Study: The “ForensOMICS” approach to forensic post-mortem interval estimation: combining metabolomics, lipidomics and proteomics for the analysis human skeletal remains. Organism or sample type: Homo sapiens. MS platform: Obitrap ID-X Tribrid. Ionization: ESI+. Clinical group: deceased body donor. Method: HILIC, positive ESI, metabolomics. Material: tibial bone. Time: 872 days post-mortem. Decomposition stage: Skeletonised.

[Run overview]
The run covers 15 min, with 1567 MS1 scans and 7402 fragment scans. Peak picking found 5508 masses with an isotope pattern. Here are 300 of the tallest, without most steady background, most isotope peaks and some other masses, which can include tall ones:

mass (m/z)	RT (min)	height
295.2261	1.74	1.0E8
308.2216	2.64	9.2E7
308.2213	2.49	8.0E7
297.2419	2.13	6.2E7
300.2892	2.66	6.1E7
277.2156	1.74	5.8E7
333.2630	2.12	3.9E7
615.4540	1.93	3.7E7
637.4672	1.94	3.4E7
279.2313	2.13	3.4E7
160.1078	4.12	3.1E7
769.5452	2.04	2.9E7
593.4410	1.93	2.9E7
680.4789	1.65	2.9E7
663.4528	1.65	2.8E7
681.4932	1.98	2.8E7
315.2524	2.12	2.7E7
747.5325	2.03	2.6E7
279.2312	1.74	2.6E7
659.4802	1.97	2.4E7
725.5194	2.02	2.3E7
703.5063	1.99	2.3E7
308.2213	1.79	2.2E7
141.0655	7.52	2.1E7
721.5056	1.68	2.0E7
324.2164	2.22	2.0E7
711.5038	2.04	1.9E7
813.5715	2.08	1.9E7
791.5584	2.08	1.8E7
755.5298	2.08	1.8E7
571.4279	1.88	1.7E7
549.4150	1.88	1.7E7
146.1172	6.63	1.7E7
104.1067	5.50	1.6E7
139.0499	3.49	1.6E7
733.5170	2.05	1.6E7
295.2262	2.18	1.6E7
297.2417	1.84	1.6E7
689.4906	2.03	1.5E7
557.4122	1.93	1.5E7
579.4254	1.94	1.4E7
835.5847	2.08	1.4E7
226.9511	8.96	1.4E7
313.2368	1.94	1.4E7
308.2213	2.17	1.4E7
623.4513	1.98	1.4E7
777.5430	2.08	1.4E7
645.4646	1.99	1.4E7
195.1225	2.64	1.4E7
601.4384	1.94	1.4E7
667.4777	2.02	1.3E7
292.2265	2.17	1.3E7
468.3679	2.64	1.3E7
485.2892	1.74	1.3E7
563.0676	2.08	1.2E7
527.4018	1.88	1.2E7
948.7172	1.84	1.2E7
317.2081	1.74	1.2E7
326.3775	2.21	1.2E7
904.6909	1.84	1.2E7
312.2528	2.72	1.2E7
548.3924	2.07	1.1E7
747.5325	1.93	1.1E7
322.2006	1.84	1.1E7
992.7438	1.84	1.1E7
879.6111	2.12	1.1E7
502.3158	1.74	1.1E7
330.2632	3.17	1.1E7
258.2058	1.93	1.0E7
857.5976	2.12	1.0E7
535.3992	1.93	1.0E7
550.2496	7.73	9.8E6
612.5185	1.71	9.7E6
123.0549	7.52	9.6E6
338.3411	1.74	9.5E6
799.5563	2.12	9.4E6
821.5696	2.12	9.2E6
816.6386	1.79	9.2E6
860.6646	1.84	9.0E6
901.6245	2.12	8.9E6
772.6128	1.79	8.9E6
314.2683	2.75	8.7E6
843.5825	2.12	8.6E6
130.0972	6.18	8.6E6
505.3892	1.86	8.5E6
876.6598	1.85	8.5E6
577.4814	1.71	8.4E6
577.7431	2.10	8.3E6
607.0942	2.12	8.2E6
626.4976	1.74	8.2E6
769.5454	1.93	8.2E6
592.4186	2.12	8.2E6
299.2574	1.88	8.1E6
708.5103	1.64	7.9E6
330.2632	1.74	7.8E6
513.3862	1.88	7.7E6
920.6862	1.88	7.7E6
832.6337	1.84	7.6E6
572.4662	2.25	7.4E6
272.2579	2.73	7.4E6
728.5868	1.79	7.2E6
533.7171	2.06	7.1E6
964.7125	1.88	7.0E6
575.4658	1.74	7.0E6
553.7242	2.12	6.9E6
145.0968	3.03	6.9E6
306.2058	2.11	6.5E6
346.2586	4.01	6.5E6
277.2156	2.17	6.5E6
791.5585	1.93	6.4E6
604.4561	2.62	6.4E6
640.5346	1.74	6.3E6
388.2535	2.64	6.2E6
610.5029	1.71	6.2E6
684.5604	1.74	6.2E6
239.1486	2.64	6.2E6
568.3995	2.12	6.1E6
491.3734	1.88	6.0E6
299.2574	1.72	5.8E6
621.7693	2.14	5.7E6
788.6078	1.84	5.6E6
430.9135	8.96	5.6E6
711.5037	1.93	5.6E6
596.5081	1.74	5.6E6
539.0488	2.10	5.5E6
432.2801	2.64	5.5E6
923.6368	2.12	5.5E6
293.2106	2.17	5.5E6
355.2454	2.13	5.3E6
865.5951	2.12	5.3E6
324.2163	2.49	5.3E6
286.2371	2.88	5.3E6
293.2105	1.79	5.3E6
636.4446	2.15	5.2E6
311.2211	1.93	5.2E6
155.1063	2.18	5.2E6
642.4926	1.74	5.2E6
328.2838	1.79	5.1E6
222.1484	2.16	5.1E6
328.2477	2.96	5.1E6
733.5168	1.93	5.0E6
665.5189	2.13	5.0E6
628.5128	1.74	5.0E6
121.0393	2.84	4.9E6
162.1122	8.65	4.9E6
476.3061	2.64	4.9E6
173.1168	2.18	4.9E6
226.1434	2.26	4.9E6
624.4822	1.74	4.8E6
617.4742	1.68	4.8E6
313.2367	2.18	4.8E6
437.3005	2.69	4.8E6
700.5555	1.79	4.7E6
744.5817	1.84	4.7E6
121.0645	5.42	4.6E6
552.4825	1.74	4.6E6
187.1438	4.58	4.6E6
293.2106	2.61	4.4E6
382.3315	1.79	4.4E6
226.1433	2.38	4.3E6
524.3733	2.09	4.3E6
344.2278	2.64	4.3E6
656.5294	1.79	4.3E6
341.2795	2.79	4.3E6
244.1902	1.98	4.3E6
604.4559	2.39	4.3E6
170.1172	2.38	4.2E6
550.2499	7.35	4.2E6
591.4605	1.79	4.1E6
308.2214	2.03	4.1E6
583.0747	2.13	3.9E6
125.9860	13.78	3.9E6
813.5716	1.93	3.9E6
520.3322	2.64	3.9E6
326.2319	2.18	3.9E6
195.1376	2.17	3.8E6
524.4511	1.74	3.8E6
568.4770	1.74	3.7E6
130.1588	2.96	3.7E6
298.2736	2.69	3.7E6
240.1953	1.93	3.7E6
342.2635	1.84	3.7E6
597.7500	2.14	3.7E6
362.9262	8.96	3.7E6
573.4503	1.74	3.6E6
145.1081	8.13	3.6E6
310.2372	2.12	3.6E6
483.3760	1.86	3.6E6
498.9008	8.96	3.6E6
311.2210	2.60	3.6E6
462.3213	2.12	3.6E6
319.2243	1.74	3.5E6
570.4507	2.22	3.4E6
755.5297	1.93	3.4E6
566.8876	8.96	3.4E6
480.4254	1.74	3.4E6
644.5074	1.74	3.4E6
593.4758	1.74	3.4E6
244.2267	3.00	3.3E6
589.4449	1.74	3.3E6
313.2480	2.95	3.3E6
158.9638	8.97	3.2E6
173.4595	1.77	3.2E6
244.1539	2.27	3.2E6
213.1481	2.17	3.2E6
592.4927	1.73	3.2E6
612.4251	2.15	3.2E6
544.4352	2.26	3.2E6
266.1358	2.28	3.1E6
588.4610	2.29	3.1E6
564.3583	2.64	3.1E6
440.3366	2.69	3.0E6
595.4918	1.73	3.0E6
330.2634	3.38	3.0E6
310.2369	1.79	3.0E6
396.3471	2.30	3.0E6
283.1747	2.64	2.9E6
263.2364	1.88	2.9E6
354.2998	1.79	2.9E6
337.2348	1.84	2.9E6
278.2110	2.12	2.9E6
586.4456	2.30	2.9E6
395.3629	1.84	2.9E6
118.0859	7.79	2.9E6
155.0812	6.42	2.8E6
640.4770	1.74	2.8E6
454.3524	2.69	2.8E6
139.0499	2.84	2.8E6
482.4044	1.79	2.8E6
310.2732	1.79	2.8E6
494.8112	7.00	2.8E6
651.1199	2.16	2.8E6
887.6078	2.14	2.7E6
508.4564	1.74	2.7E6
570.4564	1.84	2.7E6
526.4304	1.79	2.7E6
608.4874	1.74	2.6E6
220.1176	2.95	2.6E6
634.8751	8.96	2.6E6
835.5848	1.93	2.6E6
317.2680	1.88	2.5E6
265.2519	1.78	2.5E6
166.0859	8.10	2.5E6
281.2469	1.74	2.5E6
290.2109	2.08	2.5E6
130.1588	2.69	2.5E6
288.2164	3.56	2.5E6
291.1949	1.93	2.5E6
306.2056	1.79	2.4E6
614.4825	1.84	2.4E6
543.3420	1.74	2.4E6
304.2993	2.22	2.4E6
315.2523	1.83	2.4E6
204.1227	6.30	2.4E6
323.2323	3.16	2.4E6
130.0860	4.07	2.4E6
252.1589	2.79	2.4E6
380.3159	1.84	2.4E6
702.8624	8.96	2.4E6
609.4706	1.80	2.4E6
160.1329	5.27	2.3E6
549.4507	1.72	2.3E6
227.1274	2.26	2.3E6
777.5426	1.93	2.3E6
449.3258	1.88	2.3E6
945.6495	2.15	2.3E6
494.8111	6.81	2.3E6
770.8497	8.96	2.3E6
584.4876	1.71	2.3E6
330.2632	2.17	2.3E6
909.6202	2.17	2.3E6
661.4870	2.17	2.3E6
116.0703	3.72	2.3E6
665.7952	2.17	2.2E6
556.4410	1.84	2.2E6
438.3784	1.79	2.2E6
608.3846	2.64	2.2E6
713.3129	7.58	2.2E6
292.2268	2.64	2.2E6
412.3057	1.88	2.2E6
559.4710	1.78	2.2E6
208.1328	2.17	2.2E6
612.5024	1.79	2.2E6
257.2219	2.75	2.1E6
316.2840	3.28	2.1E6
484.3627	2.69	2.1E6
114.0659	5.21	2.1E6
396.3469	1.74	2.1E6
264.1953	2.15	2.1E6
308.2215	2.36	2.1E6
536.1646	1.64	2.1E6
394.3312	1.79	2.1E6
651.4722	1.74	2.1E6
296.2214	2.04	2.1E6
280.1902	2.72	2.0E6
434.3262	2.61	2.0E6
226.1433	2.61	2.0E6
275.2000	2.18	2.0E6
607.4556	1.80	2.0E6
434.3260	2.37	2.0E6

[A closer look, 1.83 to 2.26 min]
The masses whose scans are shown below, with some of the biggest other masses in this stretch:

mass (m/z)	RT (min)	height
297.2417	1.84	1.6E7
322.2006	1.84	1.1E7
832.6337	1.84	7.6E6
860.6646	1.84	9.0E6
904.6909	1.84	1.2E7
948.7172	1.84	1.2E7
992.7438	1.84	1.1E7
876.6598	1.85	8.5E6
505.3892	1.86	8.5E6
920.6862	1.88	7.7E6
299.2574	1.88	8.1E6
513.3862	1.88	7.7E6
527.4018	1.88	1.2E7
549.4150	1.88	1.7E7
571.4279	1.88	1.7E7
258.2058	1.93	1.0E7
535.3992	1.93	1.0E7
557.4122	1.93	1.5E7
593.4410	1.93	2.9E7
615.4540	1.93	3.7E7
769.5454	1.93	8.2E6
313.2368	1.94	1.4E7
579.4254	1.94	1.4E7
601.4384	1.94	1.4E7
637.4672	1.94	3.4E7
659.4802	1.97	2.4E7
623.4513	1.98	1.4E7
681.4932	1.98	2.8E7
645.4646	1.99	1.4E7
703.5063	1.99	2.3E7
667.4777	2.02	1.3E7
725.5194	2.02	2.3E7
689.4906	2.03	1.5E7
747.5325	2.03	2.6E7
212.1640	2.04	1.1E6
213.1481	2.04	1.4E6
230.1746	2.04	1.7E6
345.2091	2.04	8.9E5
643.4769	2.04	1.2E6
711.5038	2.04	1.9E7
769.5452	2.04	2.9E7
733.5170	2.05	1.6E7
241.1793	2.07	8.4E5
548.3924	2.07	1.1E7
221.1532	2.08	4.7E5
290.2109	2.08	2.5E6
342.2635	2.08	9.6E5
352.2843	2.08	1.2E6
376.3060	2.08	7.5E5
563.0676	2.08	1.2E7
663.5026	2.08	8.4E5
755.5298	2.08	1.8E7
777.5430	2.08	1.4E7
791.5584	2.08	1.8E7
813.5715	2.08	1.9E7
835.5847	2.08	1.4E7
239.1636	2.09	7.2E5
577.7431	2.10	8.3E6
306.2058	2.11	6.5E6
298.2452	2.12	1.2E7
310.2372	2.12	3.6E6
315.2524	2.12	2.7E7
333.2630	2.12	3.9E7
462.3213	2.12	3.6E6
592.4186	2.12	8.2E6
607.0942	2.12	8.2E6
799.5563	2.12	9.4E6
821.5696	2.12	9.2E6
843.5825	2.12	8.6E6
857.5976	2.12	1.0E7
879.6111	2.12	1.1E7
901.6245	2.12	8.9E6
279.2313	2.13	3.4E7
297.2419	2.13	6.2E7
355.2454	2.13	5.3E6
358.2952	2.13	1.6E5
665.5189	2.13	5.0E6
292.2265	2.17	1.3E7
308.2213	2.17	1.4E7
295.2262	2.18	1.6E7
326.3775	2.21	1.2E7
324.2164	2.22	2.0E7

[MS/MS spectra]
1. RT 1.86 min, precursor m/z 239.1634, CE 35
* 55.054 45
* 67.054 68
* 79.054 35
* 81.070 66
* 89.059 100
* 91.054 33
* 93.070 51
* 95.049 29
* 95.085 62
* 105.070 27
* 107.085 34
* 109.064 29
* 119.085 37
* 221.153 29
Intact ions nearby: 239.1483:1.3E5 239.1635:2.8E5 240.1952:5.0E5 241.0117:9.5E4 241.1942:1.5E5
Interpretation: Ion formula C14H23O3+; adduct and structure open.
Peak formulas, by exact mass: 55.054 C4H7+ | 67.054 C5H7+ | 79.054 C6H7+ | 81.070 C6H9+ | 91.054 C7H7+ | 93.070 C7H9+ | 95.049 C6H7O+ | 95.085 C7H11+ | 105.070 C8H9+ | 107.085 C8H11+ | 109.064 C7H9O+ | 119.085 C9H11+ | 221.153 C14H21O2+ loss of H2O

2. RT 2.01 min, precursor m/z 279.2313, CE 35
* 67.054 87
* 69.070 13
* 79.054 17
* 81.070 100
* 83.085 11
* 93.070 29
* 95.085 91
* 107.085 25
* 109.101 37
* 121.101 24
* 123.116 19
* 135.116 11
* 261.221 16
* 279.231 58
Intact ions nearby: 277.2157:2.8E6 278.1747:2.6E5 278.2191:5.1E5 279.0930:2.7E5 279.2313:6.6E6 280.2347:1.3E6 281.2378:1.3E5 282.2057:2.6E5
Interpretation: Ion formula C18H31O2+; adduct and structure open. Class: Fatty Acyls.
Peak formulas, by exact mass: 67.054 C5H7+ | 69.070 C5H9+ | 79.054 C6H7+ | 81.070 C6H9+ | 83.085 C6H11+ | 93.070 C7H9+ | 95.085 C7H11+ | 107.085 C8H11+ | 109.101 C8H13+ | 121.101 C9H13+ | 123.116 C9H15+ | 135.116 C10H15+ | 261.221 C18H29O+ loss of H2O | 279.231 C18H31O2+ precursor

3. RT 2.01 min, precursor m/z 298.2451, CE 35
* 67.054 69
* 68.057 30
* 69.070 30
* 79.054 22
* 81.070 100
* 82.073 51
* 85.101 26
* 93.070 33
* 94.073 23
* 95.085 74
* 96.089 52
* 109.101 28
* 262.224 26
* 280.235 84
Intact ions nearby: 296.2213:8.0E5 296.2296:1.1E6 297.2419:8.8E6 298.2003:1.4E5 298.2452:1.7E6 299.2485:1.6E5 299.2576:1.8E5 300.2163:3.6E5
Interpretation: Ion formula C18H33O3+; adduct and structure open. What was isolated is the M+1 isotope of that ion.

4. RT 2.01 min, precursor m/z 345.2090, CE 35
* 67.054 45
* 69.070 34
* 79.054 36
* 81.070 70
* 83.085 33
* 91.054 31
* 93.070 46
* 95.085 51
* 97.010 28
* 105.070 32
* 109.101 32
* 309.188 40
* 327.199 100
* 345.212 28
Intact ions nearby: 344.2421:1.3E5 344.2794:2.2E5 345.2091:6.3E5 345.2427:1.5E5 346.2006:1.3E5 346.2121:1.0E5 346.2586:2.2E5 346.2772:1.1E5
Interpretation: Tentative composition C18H33O4S+. This ion alone may not settle the call.
Peak formulas, by exact mass: 67.054 C5H7+ | 69.070 C5H9+ | 79.054 C6H7+ | 81.070 C6H9+ | 83.085 C6H11+ | 91.054 C7H7+ | 93.070 C7H9+ | 95.085 C7H11+ | 97.010 C5H5S+ | 105.070 C8H9+ | 109.101 C8H13+ | 309.188 C18H29O2S+ loss of 2 H2O | 327.199 C18H31O3S+ loss of H2O | 345.212 C18H33O4S+ precursor

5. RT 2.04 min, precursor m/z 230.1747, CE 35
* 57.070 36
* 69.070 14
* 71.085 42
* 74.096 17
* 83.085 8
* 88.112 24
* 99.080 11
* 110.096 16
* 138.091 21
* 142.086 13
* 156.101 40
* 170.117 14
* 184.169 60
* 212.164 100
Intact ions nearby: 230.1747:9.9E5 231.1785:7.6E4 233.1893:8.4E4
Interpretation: Likely formula C12H23NO3 ([M+H]+, ion C12H24NO3+).
Peak formulas, by exact mass: 57.070 C4H9+ | 69.070 C5H9+ | 71.085 C5H11+ | 74.096 C4H12N+ | 83.085 C6H11+ | 88.112 C5H14N+ | 99.080 C6H11O+ | 110.096 C7H12N+ | 142.086 C7H12NO2+ loss of C5H12O | 156.101 C8H14NO2+ loss of C4H10O | 170.117 C9H16NO2+ loss of C3H8O | 184.169 C11H22NO+ loss of CH2O2 | 212.164 C12H22NO2+ loss of H2O

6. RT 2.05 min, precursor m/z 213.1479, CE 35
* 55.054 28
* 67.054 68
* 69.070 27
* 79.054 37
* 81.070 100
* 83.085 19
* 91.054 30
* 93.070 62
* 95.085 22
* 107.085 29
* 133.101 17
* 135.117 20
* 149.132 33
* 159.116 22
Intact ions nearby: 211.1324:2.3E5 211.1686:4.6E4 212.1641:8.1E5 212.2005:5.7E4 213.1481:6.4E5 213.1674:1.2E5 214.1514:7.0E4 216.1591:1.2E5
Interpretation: Ion formula C12H21O3+; adduct and structure open.
Peak formulas, by exact mass: 55.054 C4H7+ | 67.054 C5H7+ | 69.070 C5H9+ | 79.054 C6H7+ | 81.070 C6H9+ | 83.085 C6H11+ | 91.054 C7H7+ | 93.070 C7H9+ | 95.085 C7H11+ | 107.085 C8H11+ | 133.101 C10H13+ | 135.117 C10H15+ loss of C2H6O3 | 149.132 C11H17+ loss of CH2O2 + H2O | 159.116 C12H15+ loss of 3 H2O

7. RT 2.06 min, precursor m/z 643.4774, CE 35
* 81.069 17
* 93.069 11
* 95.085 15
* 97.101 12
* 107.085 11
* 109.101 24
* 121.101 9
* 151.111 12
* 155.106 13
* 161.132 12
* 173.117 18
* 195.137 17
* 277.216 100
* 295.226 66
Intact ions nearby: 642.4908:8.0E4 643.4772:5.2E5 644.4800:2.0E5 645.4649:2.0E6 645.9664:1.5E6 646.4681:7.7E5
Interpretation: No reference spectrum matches. Candidate ion formulas, none certain: C36H67O9+, score 0.85. If right, neutral C36H66O9, [M+H]+. Under C36H67O9+: fragments: 295.226 C18H31O3+, 277.216 C18H29O2+, 195.137 C12H19O2+, 173.117 C9H17O3+, 161.132 C12H17+, 155.106 C9H15O2+, 151.111 C10H15O+, 121.101 C9H13+, 109.101 C8H13+, 107.085 C8H11+, 97.101 C7H13+, 95.085 C7H11+, 93.069 C7H9+, 81.069 C6H9+.

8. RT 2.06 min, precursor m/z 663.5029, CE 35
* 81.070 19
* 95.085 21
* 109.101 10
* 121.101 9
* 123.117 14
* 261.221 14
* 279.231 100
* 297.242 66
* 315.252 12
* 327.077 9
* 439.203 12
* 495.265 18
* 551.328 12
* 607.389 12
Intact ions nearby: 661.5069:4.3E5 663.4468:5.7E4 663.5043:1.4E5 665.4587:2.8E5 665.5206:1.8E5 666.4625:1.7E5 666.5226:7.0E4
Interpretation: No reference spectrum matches. Candidate ion formulas, none certain: C36H71O10+, score 0.57. If right, neutral C36H70O10, [M+H]+. Under C36H71O10+: assigned product ions: 315.252 C18H35O4+, 297.242 C18H33O3+, 279.231 C18H31O2+, 261.221 C18H29O+, 123.117 C9H15+, 121.101 C9H13+, 109.101 C8H13+, 95.085 C7H11+, 81.070 C6H9+.

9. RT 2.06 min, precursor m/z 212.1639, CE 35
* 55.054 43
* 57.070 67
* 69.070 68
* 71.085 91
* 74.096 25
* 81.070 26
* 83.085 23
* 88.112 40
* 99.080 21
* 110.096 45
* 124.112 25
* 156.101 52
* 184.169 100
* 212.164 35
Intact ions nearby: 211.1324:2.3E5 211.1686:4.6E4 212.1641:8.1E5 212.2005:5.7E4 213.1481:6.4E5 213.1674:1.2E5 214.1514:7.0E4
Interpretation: Comes out with scan 5, and the two masses fit one molecule, C12H23NO3, as [M+H]+ there and [M+H-H2O]+ here. That would make the ion C12H22NO2+.
Peak formulas, by exact mass: 55.054 C4H7+ | 57.070 C4H9+ | 69.070 C5H9+ | 71.085 C5H11+ | 74.096 C4H12N+ | 81.070 C6H9+ | 83.085 C6H11+ | 88.112 C5H14N+ | 99.080 C6H11O+ | 110.096 C7H12N+ | 124.112 C8H14N+ loss of C4H8O2 | 156.101 C8H14NO2+ loss of C4H8 | 184.169 C11H22NO+ loss of CO | 212.164 C12H22NO2+ precursor

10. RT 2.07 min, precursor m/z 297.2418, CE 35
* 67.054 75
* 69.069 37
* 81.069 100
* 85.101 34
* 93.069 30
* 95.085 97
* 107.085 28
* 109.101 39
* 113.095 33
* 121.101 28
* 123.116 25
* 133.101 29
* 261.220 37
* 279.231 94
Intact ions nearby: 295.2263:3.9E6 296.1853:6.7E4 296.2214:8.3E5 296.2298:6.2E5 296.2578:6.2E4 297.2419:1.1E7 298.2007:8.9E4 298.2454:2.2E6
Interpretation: Ion formula C18H33O3+; adduct and structure open.
Peak formulas, by exact mass: 67.054 C5H7+ | 69.069 C5H9+ | 81.069 C6H9+ | 85.101 C6H13+ | 93.069 C7H9+ | 95.085 C7H11+ | 107.085 C8H11+ | 109.101 C8H13+ | 113.095 C7H13O+ | 121.101 C9H13+ | 123.116 C9H15+ | 133.101 C10H13+ | 261.220 C18H29O+ loss of 2 H2O | 279.231 C18H31O2+ loss of H2O

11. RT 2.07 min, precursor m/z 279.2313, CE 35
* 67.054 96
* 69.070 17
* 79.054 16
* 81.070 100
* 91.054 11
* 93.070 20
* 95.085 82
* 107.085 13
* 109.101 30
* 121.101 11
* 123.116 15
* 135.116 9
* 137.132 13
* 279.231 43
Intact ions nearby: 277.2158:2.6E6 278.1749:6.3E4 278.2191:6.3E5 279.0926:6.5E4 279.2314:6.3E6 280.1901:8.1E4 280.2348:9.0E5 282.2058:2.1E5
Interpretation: Appears at about the same time as scan 10, whose fragments include this mass, so it may be a piece formed before the scan. Going by this scan only: Ion formula C18H31O2+; adduct and structure open.
Peak formulas, by exact mass: 67.054 C5H7+ | 69.070 C5H9+ | 79.054 C6H7+ | 81.070 C6H9+ | 91.054 C7H7+ | 93.070 C7H9+ | 95.085 C7H11+ | 107.085 C8H11+ | 109.101 C8H13+ | 121.101 C9H13+ | 123.116 C9H15+ | 135.116 C10H15+ | 137.132 C10H17+ | 279.231 C18H31O2+ precursor

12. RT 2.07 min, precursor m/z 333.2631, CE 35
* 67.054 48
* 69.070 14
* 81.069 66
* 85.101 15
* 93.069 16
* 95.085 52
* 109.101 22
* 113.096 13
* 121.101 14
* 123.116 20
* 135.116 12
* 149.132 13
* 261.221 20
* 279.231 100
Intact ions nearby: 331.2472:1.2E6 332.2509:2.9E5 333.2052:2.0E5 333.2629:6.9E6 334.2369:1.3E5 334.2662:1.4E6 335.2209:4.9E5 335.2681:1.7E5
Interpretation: Ion formula C18H37O5+; adduct and structure open.
Peak formulas, by exact mass: 67.054 C5H7+ | 69.070 C5H9+ | 81.069 C6H9+ | 85.101 C6H13+ | 93.069 C7H9+ | 95.085 C7H11+ | 109.101 C8H13+ | 113.096 C7H13O+ | 121.101 C9H13+ | 123.116 C9H15+ | 135.116 C10H15+ | 149.132 C11H17+ | 261.221 C18H29O+ | 279.231 C18H31O2+ loss of 3 H2O

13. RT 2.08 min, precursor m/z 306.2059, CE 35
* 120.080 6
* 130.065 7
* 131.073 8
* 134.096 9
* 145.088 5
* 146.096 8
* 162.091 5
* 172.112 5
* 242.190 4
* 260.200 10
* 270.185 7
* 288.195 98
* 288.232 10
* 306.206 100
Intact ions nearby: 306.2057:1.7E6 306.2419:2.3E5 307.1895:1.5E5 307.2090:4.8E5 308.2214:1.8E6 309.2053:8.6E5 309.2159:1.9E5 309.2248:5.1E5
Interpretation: Ion formula C18H28NO3+; adduct and structure open.
Peak formulas, by exact mass: 120.080 C8H10N+ | 130.065 C9H8N+ | 134.096 C9H12N+ | 146.096 C10H12N+ | 162.091 C10H12NO+ | 172.112 C12H14N+ | 242.190 C17H24N+ loss of CH2O2 + H2O | 260.200 C17H26NO+ loss of CH2O2 | 270.185 C18H24NO+ loss of 2 H2O | 288.195 C18H26NO2+ loss of H2O | 306.206 C18H28NO3+ precursor

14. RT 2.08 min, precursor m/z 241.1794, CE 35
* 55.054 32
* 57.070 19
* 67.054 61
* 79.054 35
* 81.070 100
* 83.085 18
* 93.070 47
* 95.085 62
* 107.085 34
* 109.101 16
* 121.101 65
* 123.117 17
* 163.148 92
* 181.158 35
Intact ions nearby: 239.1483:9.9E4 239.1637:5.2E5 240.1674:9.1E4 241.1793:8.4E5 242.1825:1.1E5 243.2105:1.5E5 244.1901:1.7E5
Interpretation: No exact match. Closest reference: FA 18:2;O ([M+H]+ 297.2424), shifted by -56.0626 (-C4H8). That gives C14H24O3 ([M+H]+). The link is tentative.
Peak formulas, by exact mass: 55.054 C4H7+ | 57.070 C4H9+ | 67.054 C5H7+ | 79.054 C6H7+ | 81.070 C6H9+ | 83.085 C6H11+ | 93.070 C7H9+ | 95.085 C7H11+ | 107.085 C8H11+ | 109.101 C8H13+ | 121.101 C9H13+ | 123.117 C9H15+ | 163.148 C12H19+ loss of C2H6O3

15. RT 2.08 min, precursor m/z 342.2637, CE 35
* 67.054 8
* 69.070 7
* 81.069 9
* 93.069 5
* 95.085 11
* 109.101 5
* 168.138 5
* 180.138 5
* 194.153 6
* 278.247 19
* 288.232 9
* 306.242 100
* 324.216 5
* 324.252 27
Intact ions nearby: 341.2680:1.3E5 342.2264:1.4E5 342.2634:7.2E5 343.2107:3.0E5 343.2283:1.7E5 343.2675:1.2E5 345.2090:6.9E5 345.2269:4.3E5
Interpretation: Ion formula C19H36NO4+; adduct and structure open.
Peak formulas, by exact mass: 67.054 C5H7+ | 69.070 C5H9+ | 81.069 C6H9+ | 93.069 C7H9+ | 95.085 C7H11+ | 109.101 C8H13+ | 168.138 C10H18NO+ | 180.138 C11H18NO+ | 194.153 C12H20NO+ | 278.247 C18H32NO+ loss of CH2O2 + H2O | 288.232 C19H30NO+ loss of 3 H2O | 306.242 C19H32NO2+ loss of 2 H2O | 324.252 C19H34NO3+ loss of H2O

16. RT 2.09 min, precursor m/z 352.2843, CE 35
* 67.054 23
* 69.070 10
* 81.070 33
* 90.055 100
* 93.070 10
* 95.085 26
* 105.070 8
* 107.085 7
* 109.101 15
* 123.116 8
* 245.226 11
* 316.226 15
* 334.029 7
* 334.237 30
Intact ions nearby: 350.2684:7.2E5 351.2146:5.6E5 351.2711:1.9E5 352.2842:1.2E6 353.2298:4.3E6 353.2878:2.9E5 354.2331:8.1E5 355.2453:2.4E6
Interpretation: [M+H]+ of C21H37NO3. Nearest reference: FA 18:2 amide of alanine; the fit is partial. The chain is known only by its carbons and double bonds.
Peak formulas, by exact mass: 67.054 C5H7+ | 69.070 C5H9+ | 81.070 C6H9+ | 90.055 C3H8NO2+ | 93.070 C7H9+ | 95.085 C7H11+ | 105.070 C8H9+ | 107.085 C8H11+ | 109.101 C8H13+ | 123.116 C9H15+ | 245.226 C18H29+

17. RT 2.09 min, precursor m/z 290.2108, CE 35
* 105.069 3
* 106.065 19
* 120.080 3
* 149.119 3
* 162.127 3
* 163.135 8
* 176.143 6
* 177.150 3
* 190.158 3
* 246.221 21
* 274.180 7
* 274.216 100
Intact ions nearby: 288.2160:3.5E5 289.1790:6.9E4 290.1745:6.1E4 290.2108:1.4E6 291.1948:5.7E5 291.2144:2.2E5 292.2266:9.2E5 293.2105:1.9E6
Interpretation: Ion formula C18H28NO2+; adduct and structure open.

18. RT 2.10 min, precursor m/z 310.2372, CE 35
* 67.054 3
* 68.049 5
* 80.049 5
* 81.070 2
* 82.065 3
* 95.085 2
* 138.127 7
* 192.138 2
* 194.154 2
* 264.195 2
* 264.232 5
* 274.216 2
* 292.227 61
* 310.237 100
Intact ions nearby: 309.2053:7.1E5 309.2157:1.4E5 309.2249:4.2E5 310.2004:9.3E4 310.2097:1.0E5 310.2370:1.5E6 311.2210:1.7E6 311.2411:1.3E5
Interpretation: Ion formula C18H32NO3+; adduct and structure open.
Peak formulas, by exact mass: 67.054 C5H7+ | 68.049 C4H6N+ | 80.049 C5H6N+ | 82.065 C5H8N+ | 138.127 C9H16N+ | 264.232 C17H30NO+ loss of CH2O2 | 292.227 C18H30NO2+ loss of H2O | 310.237 C18H32NO3+ precursor

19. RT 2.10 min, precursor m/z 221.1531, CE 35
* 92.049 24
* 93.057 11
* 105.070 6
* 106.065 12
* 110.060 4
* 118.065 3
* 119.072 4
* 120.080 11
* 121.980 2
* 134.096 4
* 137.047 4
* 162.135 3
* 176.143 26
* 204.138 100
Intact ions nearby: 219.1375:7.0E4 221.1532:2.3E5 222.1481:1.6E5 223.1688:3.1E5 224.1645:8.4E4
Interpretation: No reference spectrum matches. No formula scored well.

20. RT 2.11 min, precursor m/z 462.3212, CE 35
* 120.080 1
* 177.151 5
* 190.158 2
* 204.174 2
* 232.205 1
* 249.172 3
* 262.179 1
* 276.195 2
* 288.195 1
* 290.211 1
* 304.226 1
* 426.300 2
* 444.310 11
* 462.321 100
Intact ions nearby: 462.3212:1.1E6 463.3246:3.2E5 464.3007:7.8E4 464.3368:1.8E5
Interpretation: Level 4: C27H44NO5+.
Peak formulas, by exact mass: 120.080 C8H10N+ | 177.151 C12H19N+• | 190.158 C13H20N+ | 204.174 C14H22N+ | 232.205 C16H26N+ | 249.172 C15H23NO2+• | 262.179 C16H24NO2+ | 276.195 C17H26NO2+ | 288.195 C18H26NO2+ | 290.211 C18H28NO2+ | 304.226 C19H30NO2+ | 426.300 C27H40NO3+ loss of 2 H2O | 444.310 C27H42NO4+ loss of H2O | 462.321 C27H44NO5+ precursor

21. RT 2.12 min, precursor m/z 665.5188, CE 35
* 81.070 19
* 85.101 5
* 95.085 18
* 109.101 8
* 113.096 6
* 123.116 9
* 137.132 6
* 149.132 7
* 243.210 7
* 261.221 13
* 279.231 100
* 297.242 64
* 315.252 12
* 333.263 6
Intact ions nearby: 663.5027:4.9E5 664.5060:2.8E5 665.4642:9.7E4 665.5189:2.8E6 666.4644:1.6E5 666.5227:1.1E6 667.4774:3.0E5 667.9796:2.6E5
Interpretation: Elutes with scan 12, and the two masses fit one molecule, C18H36O5, as [M+H]+ there and [2M+H]+ here. So this ion is probably C36H73O10+.
Peak formulas, by exact mass: 81.070 C6H9+ | 85.101 C6H13+ | 95.085 C7H11+ | 109.101 C8H13+ | 113.096 C7H13O+ | 123.116 C9H15+ | 137.132 C10H17+ | 149.132 C11H17+ | 243.210 C18H27+ | 261.221 C18H29O+ | 279.231 C18H31O2+ | 297.242 C18H33O3+ | 315.252 C18H35O4+ | 333.263 C18H37O5+

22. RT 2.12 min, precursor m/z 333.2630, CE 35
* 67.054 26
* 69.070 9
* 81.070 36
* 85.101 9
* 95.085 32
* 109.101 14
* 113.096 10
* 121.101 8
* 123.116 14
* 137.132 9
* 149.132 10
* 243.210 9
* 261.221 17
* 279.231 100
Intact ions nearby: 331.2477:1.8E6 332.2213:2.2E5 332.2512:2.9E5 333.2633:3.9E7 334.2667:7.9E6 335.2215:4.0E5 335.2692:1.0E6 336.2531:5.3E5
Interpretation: Ion formula C18H37O5+; adduct and structure open.
Peak formulas, by exact mass: 67.054 C5H7+ | 69.070 C5H9+ | 81.070 C6H9+ | 85.101 C6H13+ | 95.085 C7H11+ | 109.101 C8H13+ | 113.096 C7H13O+ | 121.101 C9H13+ | 123.116 C9H15+ | 137.132 C10H17+ | 149.132 C11H17+ | 243.210 C18H27+ | 261.221 C18H29O+ | 279.231 C18H31O2+ loss of 3 H2O

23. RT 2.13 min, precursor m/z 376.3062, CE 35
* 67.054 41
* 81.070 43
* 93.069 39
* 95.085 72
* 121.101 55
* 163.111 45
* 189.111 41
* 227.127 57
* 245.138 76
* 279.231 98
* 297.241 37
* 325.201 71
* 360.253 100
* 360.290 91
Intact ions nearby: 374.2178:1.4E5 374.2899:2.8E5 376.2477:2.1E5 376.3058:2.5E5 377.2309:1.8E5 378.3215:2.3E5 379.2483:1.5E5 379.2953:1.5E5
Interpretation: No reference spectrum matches. No formula scored well.

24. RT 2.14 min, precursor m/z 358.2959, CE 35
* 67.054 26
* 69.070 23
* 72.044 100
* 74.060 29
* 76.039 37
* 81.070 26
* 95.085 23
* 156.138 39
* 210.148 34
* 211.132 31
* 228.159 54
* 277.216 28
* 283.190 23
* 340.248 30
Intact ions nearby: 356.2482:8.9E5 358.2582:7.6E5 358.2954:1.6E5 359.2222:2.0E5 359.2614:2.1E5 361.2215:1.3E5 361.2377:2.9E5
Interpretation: Tentative composition C20H40NO4+. This scan alone may not settle the call. The spectrum may be mixed.
Peak formulas, by exact mass: 67.054 C5H7+ | 69.070 C5H9+ | 72.044 C3H6NO+ | 74.060 C3H8NO+ | 76.039 C2H6NO2+ | 81.070 C6H9+ | 95.085 C7H11+ | 156.138 C9H18NO+ | 228.159 C12H22NO3+ | 277.216 C18H29O2+

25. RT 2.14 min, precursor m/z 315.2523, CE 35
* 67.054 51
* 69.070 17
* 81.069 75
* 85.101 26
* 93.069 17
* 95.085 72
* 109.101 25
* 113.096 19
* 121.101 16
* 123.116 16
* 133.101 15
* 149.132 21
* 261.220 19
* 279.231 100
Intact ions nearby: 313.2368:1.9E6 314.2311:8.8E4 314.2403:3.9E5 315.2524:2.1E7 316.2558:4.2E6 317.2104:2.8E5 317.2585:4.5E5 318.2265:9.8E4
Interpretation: Appears at about the same time as scan 12, and together they fit one molecule, C18H36O5, as [M+H]+ there and [M+H-H2O]+ here. That would make the ion C18H35O4+.
Peak formulas, by exact mass: 67.054 C5H7+ | 69.070 C5H9+ | 81.069 C6H9+ | 85.101 C6H13+ | 93.069 C7H9+ | 95.085 C7H11+ | 109.101 C8H13+ | 113.096 C7H13O+ | 121.101 C9H13+ | 123.116 C9H15+ | 133.101 C10H13+ | 149.132 C11H17+ | 261.220 C18H29O+ loss of 3 H2O | 279.231 C18H31O2+ loss of 2 H2O

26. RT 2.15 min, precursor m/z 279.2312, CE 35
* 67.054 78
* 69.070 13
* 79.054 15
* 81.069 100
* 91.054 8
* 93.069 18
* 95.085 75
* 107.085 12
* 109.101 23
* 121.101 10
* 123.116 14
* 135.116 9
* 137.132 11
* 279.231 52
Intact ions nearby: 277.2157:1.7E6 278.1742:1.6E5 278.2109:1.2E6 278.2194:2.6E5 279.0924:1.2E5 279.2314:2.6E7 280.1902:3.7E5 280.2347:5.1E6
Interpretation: Appears at about the same time as scan 25, and together they fit one molecule, C18H34O4, as [M+H]+ there and [M+H-2H2O]+ here. So this ion is probably C18H31O2+.
Peak formulas, by exact mass: 67.054 C5H7+ | 69.070 C5H9+ | 79.054 C6H7+ | 81.069 C6H9+ | 91.054 C7H7+ | 93.069 C7H9+ | 95.085 C7H11+ | 107.085 C8H11+ | 109.101 C8H13+ | 121.101 C9H13+ | 123.116 C9H15+ | 135.116 C10H15+ | 137.132 C10H17+ | 279.231 C18H31O2+ precursor

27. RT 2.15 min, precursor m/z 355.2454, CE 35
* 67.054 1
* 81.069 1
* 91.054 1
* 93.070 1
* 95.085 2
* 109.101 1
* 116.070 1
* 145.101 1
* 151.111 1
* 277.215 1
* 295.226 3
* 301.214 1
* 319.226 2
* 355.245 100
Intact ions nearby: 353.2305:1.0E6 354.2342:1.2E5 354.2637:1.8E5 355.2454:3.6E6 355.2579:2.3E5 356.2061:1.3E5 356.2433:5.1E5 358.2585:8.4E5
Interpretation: Comes out with scan 12, and the two masses fit one molecule, C18H36O5, as [M+H]+ there and [M+Na]+ here. So this ion is probably C18H36NaO5+.
Peak formulas, by exact mass: 67.054 C5H7+ | 81.069 C6H9+ | 91.054 C7H7+ | 93.070 C7H9+ | 95.085 C7H11+ | 109.101 C8H13+ | 145.101 C11H13+ | 151.111 C10H15O+ | 277.215 C18H29O2+ | 295.226 C18H31O3+ | 355.245 C18H36NaO5+ precursor

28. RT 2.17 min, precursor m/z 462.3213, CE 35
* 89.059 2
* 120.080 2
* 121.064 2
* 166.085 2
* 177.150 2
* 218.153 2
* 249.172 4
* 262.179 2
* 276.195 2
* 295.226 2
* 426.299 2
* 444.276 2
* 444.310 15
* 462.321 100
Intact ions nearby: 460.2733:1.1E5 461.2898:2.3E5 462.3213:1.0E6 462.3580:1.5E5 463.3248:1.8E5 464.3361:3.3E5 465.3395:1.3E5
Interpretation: The ion is best explained as C27H44NO5+.
Peak formulas, by exact mass: 120.080 C8H10N+ | 121.064 C8H9O+ | 166.085 C9H12NO2+ | 177.150 C12H19N+• | 218.153 C14H20NO+ | 249.172 C15H23NO2+• | 262.179 C16H24NO2+ | 276.195 C17H26NO2+ | 295.226 C18H31O3+ | 426.299 C27H40NO3+ loss of 2 H2O | 444.310 C27H42NO4+ loss of H2O | 462.321 C27H44NO5+ precursor

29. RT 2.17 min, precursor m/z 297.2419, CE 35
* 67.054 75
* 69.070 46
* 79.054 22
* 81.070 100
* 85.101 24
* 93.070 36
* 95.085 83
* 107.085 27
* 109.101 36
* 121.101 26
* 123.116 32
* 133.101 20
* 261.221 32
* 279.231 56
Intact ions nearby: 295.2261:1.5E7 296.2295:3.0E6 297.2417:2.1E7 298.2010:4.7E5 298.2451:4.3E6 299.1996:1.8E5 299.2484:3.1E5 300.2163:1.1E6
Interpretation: Comes out with scan 25, and the two masses fit one molecule, C18H34O4, as [M+H]+ there and [M+H-H2O]+ here. The ion is then C18H33O3+.
Peak formulas, by exact mass: 67.054 C5H7+ | 69.070 C5H9+ | 79.054 C6H7+ | 81.070 C6H9+ | 85.101 C6H13+ | 93.070 C7H9+ | 95.085 C7H11+ | 107.085 C8H11+ | 109.101 C8H13+ | 121.101 C9H13+ | 123.116 C9H15+ | 133.101 C10H13+ | 261.221 C18H29O+ loss of 2 H2O | 279.231 C18H31O2+ loss of H2O

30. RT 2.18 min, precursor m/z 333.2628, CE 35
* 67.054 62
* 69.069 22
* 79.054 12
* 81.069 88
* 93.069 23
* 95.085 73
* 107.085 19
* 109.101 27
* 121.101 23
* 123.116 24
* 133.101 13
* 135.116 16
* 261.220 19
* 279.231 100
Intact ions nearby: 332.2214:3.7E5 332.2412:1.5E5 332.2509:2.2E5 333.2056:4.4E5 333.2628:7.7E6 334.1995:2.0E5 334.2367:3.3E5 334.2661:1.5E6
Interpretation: Elutes with scan 27, and the two masses fit one molecule, C18H36O5, as [M+Na]+ there and [M+H]+ here. That would make the ion C18H37O5+.
Peak formulas, by exact mass: 67.054 C5H7+ | 69.069 C5H9+ | 79.054 C6H7+ | 81.069 C6H9+ | 93.069 C7H9+ | 95.085 C7H11+ | 107.085 C8H11+ | 109.101 C8H13+ | 121.101 C9H13+ | 123.116 C9H15+ | 133.101 C10H13+ | 135.116 C10H15+ | 261.220 C18H29O+ | 279.231 C18H31O2+ loss of 3 H2O

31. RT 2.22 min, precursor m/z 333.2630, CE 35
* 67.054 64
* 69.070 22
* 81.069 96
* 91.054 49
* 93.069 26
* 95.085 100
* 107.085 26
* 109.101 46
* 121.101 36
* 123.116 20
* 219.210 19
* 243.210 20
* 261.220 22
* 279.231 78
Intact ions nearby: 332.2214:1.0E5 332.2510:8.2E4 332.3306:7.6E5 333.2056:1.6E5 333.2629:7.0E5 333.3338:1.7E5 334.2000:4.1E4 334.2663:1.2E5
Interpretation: Appears at about the same time as scan 27, and together they fit one molecule, C18H36O5, as [M+Na]+ there and [M+H]+ here. So this ion is probably C18H37O5+.
Peak formulas, by exact mass: 67.054 C5H7+ | 69.070 C5H9+ | 81.069 C6H9+ | 91.054 C7H7+ | 93.069 C7H9+ | 95.085 C7H11+ | 107.085 C8H11+ | 109.101 C8H13+ | 121.101 C9H13+ | 123.116 C9H15+ | 243.210 C18H27+ | 261.220 C18H29O+ | 279.231 C18H31O2+ loss of 3 H2O

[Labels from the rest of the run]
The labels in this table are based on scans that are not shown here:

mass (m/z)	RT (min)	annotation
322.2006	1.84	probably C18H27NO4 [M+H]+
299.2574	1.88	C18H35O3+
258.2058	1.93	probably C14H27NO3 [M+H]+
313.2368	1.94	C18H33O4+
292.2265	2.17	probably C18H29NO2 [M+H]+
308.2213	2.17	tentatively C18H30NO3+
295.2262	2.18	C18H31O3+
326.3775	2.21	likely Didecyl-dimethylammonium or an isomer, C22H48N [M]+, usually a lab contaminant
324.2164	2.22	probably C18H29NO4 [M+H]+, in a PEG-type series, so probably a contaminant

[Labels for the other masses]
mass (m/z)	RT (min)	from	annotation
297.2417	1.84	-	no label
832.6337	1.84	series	probably an ethoxylated polymer, in a series with steps of C2H4O
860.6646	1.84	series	probably an ethoxylated polymer, in a series with steps of C2H4O
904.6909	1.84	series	probably an ethoxylated polymer, in a series with steps of C2H4O
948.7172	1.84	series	probably an ethoxylated polymer, in a series with steps of C2H4O
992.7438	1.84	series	probably an ethoxylated polymer, in a series with steps of C2H4O
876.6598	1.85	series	probably an ethoxylated polymer, in a series with steps of C2H4O
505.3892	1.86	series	probably an ethoxylated polymer, in a series with steps of C2H4O
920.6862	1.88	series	probably an ethoxylated polymer, in a series with steps of C2H4O
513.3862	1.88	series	probably an ethoxylated polymer, in a series with steps of C2H4O
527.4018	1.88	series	probably an ethoxylated polymer, in a series with steps of C2H4O
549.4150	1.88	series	probably an ethoxylated polymer, in a series with steps of C2H4O
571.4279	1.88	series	probably an ethoxylated polymer, in a series with steps of C2H4O
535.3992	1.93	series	probably an ethoxylated polymer, in a series with steps of C2H4O
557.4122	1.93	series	probably an ethoxylated polymer, in a series with steps of C2H4O
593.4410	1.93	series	probably an ethoxylated polymer, in a series with steps of C2H4O
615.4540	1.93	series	probably an ethoxylated polymer, in a series with steps of C2H4O
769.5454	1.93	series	probably an ethoxylated polymer, in a series with steps of C2H4O
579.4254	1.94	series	probably an ethoxylated polymer, in a series with steps of C2H4O
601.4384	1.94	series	probably an ethoxylated polymer, in a series with steps of C2H4O
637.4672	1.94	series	probably an ethoxylated polymer, in a series with steps of C2H4O
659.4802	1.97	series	probably an ethoxylated polymer, in a series with steps of C2H4O
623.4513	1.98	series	probably an ethoxylated polymer, in a series with steps of C2H4O
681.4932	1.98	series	probably an ethoxylated polymer, in a series with steps of C2H4O
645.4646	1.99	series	probably an ethoxylated polymer, in a series with steps of C2H4O
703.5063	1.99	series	probably an ethoxylated polymer, in a series with steps of C2H4O
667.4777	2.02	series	probably an ethoxylated polymer, in a series with steps of C2H4O
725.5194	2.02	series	probably an ethoxylated polymer, in a series with steps of C2H4O
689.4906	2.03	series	probably an ethoxylated polymer, in a series with steps of C2H4O
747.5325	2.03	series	probably an ethoxylated polymer, in a series with steps of C2H4O
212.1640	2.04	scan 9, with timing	probably [M+H-H2O]+ of the molecule that gives 230.1746 (C12H23NO3)
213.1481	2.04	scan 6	C12H21O3+
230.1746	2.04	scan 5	probably C12H23NO3 [M+H]+
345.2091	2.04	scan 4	tentatively C18H33O4S+
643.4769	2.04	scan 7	no label
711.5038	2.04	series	probably an ethoxylated polymer, in a series with steps of C2H4O
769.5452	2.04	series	probably an ethoxylated polymer, in a series with steps of C2H4O
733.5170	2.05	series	probably an ethoxylated polymer, in a series with steps of C2H4O
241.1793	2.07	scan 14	probably C14H24O3 [M+H]+
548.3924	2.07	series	probably an ethoxylated polymer, in a series with steps of C2H4O
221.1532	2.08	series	probably an ethoxylated polymer, in a series with steps of C2H4O
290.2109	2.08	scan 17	probably C18H28NO2+
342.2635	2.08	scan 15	C19H36NO4+
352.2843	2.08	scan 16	tentatively FA 18:2 amide of alanine or an isomer, C21H37NO3 [M+H]+, though it lies in a PEG-type series
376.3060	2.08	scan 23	no label
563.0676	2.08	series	probably an ethoxylated polymer, in a series with steps of C2H4O
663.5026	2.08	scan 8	no label
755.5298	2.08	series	probably an ethoxylated polymer, in a series with steps of C2H4O
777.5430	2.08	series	probably an ethoxylated polymer, in a series with steps of C2H4O
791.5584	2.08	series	probably an ethoxylated polymer, in a series with steps of C2H4O
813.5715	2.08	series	probably an ethoxylated polymer, in a series with steps of C2H4O
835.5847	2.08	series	probably an ethoxylated polymer, in a series with steps of C2H4O
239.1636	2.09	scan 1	C14H23O3+, in a PEG-type series, so probably a contaminant
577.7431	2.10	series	probably an ethoxylated polymer, in a series with steps of C2H4O
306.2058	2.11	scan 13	C18H28NO3+
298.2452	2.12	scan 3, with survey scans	probably an isotope peak of 297.2419
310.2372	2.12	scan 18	C18H32NO3+
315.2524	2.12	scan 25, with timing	probably [M+H-H2O]+ of the molecule that gives 333.2630 (C18H36O5)
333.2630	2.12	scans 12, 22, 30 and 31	probably C18H36O5 [M+H]+
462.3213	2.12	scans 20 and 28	C27H44NO5+
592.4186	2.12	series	probably an ethoxylated polymer, in a series with steps of C2H4O
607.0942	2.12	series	probably an ethoxylated polymer, in a series with steps of C2H4O
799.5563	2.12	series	probably an ethoxylated polymer, in a series with steps of C2H4O
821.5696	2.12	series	probably an ethoxylated polymer, in a series with steps of C2H4O
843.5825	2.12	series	probably an ethoxylated polymer, in a series with steps of C2H4O
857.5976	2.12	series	probably an ethoxylated polymer, in a series with steps of C2H4O
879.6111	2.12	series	probably an ethoxylated polymer, in a series with steps of C2H4O
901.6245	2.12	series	probably an ethoxylated polymer, in a series with steps of C2H4O
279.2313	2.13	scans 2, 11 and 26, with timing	C18H31O2+, probably an in-source fragment of the molecule that gives 333.2630 (C18H36O5)
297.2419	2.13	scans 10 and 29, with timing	probably [M+H-2H2O]+ of the molecule that gives 333.2630 (C18H36O5)
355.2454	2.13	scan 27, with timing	probably [M+Na]+ of the molecule that gives 333.2630 (C18H36O5)
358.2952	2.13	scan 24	tentatively C20H40NO4+ (the spectrum may be mixed)
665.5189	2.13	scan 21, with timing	probably [2M+H]+ of the molecule that gives 333.2630 (C18H36O5)

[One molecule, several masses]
- At 2.04 min, 2 masses probably come from one molecule, C12H23NO3: 230.1746 [M+H]+ and 212.1640 [M+H-H2O]+.
- At 2.12 min, 6 masses probably come from one molecule, C18H36O5: 333.2630 [M+H]+, 355.2454 [M+Na]+, 315.2524 [M+H-H2O]+, 297.2419 [M+H-2H2O]+, 665.5189 [2M+H]+ and 279.2313 fragment.